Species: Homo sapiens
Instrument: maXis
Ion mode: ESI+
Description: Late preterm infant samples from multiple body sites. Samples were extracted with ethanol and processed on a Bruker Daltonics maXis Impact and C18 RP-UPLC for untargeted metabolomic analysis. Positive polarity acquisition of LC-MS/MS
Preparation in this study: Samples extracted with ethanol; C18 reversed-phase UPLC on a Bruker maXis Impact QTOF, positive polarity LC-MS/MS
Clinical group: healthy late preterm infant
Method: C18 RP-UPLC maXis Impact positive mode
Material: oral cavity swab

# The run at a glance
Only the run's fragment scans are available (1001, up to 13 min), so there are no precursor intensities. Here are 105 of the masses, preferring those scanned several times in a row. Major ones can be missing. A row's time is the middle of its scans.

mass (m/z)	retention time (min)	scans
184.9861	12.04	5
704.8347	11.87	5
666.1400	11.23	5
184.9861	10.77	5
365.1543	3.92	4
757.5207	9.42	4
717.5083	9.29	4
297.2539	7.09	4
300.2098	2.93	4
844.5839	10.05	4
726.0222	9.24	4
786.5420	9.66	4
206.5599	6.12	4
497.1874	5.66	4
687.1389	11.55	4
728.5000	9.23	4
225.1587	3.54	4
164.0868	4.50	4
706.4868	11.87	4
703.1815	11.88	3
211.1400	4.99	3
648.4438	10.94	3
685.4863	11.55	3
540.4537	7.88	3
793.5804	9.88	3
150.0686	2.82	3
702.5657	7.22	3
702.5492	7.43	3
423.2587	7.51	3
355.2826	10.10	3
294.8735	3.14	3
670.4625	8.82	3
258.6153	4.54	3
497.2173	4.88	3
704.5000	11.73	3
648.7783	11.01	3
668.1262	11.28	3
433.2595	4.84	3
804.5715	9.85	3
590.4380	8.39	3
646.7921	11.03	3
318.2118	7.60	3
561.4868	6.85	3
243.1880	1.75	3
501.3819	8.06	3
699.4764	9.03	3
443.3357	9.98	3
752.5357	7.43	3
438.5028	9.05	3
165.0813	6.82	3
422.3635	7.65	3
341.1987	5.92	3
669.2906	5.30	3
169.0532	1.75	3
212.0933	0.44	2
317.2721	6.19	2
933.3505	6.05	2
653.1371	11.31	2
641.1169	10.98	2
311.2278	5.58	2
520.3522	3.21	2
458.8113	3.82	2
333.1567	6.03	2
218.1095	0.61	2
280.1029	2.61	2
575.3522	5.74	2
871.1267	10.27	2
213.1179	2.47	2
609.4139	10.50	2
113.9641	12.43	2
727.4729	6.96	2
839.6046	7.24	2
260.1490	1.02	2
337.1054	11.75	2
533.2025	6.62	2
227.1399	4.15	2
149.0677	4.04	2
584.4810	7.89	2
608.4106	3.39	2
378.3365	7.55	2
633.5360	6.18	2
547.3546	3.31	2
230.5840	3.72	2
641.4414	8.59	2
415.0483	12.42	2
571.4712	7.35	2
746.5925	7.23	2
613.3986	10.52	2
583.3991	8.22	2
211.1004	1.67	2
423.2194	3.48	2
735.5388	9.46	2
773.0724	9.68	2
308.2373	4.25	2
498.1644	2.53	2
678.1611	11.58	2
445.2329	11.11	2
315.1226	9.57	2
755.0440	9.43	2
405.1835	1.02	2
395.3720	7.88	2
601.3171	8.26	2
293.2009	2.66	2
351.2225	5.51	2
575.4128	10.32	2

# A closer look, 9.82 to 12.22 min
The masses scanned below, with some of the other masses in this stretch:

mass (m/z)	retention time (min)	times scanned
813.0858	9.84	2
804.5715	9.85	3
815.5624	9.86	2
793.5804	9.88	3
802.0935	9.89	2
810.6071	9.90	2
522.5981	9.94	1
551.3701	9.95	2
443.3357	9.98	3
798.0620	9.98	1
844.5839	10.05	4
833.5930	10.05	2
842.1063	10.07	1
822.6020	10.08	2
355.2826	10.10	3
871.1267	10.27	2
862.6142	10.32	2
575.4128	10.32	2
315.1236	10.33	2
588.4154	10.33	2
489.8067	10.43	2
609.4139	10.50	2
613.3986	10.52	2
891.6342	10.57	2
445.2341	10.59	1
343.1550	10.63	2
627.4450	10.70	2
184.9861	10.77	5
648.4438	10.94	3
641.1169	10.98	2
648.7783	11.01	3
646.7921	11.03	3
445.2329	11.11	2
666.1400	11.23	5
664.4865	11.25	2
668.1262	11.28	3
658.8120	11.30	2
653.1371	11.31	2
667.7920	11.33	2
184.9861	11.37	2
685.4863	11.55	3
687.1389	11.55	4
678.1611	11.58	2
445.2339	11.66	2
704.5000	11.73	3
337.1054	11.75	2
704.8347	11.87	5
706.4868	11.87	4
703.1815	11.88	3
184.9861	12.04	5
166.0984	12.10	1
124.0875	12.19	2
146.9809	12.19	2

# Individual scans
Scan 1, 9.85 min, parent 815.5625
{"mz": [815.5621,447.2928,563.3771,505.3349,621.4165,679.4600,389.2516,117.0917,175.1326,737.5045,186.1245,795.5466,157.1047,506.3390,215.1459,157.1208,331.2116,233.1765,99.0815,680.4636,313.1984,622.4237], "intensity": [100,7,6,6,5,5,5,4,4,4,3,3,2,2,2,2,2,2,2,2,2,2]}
Ion formula probably C46H81NaO8P+. Another ion of the same compound would help confirm this. Estimated probability 0.86.
Peak assignments: 99.0815 C6H11O+; 117.0917 C6H13O2+; 157.1208 C9H17O2+; 175.1326 C9H19O3+; 215.1459 C15H19O+; 233.1765 C12H25O4+; 737.5045 C40H75NaO8P+ (loss of C6H6); 815.5621 C46H81NaO8P+ (precursor)

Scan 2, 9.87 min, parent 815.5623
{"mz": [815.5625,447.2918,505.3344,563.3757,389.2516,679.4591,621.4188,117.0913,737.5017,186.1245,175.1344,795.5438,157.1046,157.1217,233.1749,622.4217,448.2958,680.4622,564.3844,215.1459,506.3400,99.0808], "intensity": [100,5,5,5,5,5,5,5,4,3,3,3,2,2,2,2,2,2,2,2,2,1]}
Ion formula probably C46H81NaO8P+. Another ion of the same compound would help confirm this. Estimated probability 0.85.
Peak assignments: 99.0808 C6H11O+; 117.0913 C6H13O2+; 157.1217 C9H17O2+; 175.1344 C9H19O3+; 215.1459 C15H19O+; 233.1749 C12H25O4+; 815.5625 C46H81NaO8P+ (precursor)

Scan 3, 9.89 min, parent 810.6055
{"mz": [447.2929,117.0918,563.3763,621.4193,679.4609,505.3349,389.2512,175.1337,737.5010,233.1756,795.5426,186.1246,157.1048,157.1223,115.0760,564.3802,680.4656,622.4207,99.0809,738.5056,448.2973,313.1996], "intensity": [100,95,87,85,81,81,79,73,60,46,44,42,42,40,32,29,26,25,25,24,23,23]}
Composition C46H85NO8P+; not identified further. This scan alone may not settle the call. Estimated probability 0.94.
Peak assignments: 99.0809 C6H11O+; 115.0760 C6H11O2+; 117.0918 C6H13O2+; 157.1223 C9H17O2+; 175.1337 C9H19O3+; 233.1756 C12H25O4+; 313.1996 C17H29O5+; 505.3349 C26H50O7P+; 563.3763 C29H56O8P+

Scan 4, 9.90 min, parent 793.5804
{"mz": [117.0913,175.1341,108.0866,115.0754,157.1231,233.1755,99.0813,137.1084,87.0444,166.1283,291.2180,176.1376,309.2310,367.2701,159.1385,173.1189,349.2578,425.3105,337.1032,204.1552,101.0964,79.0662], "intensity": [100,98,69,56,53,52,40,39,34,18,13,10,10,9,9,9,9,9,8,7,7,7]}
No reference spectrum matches. Formula: undetermined. By mass alone: 137.1084 C8H13N2+, 87.0444 C4H7O2+.

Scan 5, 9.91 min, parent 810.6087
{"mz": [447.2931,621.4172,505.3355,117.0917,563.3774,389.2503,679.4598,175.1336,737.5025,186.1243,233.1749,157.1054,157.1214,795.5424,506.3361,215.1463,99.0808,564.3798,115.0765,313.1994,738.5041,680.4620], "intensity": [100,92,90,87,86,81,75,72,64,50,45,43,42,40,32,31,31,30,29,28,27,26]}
Composition C46H85NO8P+; not identified further. This scan alone may not settle the call. Estimated probability 0.92.
Peak assignments: 99.0808 C6H11O+; 115.0765 C6H11O2+; 117.0917 C6H13O2+; 157.1214 C9H17O2+; 175.1336 C9H19O3+; 233.1749 C12H25O4+; 505.3355 C26H50O7P+; 563.3774 C29H56O8P+

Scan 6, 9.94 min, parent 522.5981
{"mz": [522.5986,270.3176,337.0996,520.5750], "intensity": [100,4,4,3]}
Composition C36H76N+; not identified further.

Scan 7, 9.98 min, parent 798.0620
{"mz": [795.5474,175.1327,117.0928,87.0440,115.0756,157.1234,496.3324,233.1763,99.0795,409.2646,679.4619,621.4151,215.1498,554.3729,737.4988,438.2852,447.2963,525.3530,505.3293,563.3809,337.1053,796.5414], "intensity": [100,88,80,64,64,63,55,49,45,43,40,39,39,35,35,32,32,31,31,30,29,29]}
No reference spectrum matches. Formula: undetermined. By mass alone: 117.0928 C6H13O2+, 87.0440 C4H7O2+.

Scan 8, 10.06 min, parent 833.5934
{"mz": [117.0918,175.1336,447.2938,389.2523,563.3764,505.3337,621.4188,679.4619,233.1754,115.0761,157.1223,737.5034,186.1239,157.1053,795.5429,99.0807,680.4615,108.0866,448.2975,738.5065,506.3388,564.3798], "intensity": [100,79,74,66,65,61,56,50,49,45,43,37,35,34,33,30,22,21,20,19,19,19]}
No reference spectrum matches. Formula: undetermined.

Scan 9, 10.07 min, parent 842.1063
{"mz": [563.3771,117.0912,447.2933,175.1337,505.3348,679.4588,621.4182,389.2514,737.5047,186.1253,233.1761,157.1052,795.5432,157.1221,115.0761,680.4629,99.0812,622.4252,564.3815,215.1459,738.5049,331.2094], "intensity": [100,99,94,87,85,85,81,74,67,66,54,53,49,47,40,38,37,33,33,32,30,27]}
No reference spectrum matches. Formula: undetermined.

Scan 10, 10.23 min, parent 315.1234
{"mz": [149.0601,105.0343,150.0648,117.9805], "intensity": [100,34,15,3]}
Likely Diethylene glycol dibenzoate, O=C(OCCOCCOC(=O)c1ccccc1)c1ccccc1 or a close isomer (C18H18O5, [M+H]+). Estimated probability 0.89.
Candidates for C18H18O5 [M+H]+, with the chance of each: Diethylene glycol dibenzoate, O=C(OCCOCCOC(=O)c1ccccc1)c1ccccc1: 42%; other: 58%
Peak assignments: 105.0343 C7H5O+; 149.0601 C9H9O2+

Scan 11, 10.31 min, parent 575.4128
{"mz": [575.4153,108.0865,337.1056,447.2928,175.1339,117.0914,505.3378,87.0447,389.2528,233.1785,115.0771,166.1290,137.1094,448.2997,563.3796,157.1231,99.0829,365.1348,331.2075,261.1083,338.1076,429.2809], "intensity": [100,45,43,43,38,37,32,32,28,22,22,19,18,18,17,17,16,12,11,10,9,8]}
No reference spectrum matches. Formula: undetermined. By mass alone: 137.1094 C8H13N2+, 115.0771 C6H11O2+, 87.0447 C4H7O2+.

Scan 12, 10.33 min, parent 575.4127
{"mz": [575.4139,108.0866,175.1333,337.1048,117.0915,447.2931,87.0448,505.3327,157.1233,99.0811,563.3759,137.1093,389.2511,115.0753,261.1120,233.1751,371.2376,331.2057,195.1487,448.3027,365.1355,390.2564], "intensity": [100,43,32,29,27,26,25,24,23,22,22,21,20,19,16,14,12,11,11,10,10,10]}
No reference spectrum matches. Formula: undetermined. By mass alone: 137.1093 C8H13N2+, 87.0448 C4H7O2+.

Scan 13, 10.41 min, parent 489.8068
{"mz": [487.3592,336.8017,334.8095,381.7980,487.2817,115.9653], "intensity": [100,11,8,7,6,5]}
Reads as inorganic or metal-containing ion. Estimated probability 0.80.

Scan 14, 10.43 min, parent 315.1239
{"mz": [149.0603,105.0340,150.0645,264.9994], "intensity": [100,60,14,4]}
Likely Diethylene glycol dibenzoate, O=C(OCCOCCOC(=O)c1ccccc1)c1ccccc1 or a close isomer (C18H18O5, [M+H]+). Estimated probability 0.89.
Candidates for C18H18O5 [M+H]+, with the chance of each: Diethylene glycol dibenzoate, O=C(OCCOCCOC(=O)c1ccccc1)c1ccccc1: 42%; other: 58%
Peak assignments: 105.0340 C7H5O+; 149.0603 C9H9O2+

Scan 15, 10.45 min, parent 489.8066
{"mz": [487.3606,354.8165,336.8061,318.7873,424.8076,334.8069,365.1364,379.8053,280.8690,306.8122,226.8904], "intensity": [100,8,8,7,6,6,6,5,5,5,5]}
Reads as inorganic or metal-containing ion. Estimated probability 0.80.

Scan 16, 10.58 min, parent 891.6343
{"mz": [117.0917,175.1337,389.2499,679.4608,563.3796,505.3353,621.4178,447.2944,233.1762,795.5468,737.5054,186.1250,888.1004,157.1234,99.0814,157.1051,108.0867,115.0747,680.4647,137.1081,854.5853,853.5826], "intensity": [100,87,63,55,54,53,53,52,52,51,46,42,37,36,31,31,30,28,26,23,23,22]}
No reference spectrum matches. Formula: undetermined. By mass alone: 137.1081 C8H13N2+.

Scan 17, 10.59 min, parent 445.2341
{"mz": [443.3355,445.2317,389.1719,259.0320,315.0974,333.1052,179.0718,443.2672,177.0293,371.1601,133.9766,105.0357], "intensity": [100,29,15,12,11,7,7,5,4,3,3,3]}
Ion formula probably C20H39NaO7P+. Some main peaks are unassigned, so the spectrum may be mixed.

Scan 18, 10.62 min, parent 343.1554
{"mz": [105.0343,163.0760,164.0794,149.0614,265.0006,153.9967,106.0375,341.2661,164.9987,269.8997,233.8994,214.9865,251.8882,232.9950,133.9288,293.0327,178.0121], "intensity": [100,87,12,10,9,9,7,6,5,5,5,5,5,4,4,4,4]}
Ion formula probably C20H23O5+. Another ion of the same compound would help confirm this. Estimated probability 0.54.
Peak assignments: 105.0343 C7H5O+; 149.0614 C9H9O2+; 163.0760 C10H11O2+

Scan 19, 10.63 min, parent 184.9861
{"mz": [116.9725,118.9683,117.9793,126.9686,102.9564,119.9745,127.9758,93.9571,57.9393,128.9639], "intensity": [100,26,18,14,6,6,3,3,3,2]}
Reads as inorganic or metal-containing ion. Estimated probability 0.80.

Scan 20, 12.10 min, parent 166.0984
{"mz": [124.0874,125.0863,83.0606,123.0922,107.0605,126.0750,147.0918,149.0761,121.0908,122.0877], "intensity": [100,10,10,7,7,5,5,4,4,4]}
C8H12N3O+; most likely C8H11N3O as [M+H]+. No structure assigned. Estimated probability 0.97.
Peak assignments: 83.0606 C4H7N2+ (loss of C4H5NO); 107.0605 C6H7N2+ (loss of C2H5NO); 123.0922 C7H11N2+ (loss of HNCO); 124.0874 C6H10N3+ (loss of C2H2O)

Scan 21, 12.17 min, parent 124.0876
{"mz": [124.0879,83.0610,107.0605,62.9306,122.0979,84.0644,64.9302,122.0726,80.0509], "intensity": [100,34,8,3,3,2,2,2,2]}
Composition C6H10N3+; not identified further. Estimated probability 1.00.
Peak assignments: 80.0509 C5H6N+ (loss of CH4N2); 83.0610 C4H7N2+ (loss of C2H3N); 107.0605 C6H7N2+ (loss of NH3); 124.0879 C6H10N3+ (precursor)

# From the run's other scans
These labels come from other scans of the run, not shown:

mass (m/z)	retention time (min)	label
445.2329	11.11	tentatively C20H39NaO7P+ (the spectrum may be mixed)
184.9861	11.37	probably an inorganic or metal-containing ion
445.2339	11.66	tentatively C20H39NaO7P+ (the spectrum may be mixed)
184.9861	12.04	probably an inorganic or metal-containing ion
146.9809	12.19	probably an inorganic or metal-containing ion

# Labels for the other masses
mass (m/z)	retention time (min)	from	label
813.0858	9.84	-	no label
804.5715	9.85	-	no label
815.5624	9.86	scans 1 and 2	tentatively C46H81NaO8P+
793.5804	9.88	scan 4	no label
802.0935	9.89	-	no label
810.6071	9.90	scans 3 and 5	probably C46H85NO8P+
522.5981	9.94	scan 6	probably C36H76N+
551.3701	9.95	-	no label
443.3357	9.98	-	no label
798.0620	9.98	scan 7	no label
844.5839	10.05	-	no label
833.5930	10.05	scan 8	no label
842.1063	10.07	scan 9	no label
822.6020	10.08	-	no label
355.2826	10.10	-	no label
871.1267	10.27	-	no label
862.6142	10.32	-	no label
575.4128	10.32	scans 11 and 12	no label
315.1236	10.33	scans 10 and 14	likely Diethylene glycol dibenzoate or an isomer, C18H18O5 [M+H]+, usually a lab contaminant
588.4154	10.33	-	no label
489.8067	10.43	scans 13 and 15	probably an inorganic or metal-containing ion
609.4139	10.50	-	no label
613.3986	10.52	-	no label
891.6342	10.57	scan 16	no label
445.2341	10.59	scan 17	tentatively C20H39NaO7P+ (the spectrum may be mixed)
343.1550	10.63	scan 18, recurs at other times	tentatively C20H23O5+ (perhaps background, or a peak's tail)
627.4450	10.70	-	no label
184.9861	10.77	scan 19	probably an inorganic or metal-containing ion
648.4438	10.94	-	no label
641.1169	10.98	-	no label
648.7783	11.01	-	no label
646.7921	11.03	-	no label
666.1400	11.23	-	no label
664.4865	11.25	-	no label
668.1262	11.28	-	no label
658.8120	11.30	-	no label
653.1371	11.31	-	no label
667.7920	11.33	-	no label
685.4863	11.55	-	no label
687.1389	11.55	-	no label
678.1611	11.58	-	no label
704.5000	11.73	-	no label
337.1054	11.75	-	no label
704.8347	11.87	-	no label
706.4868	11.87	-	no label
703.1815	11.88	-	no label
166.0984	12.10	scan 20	probably C8H11N3O [M+H]+
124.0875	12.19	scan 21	C6H10N3+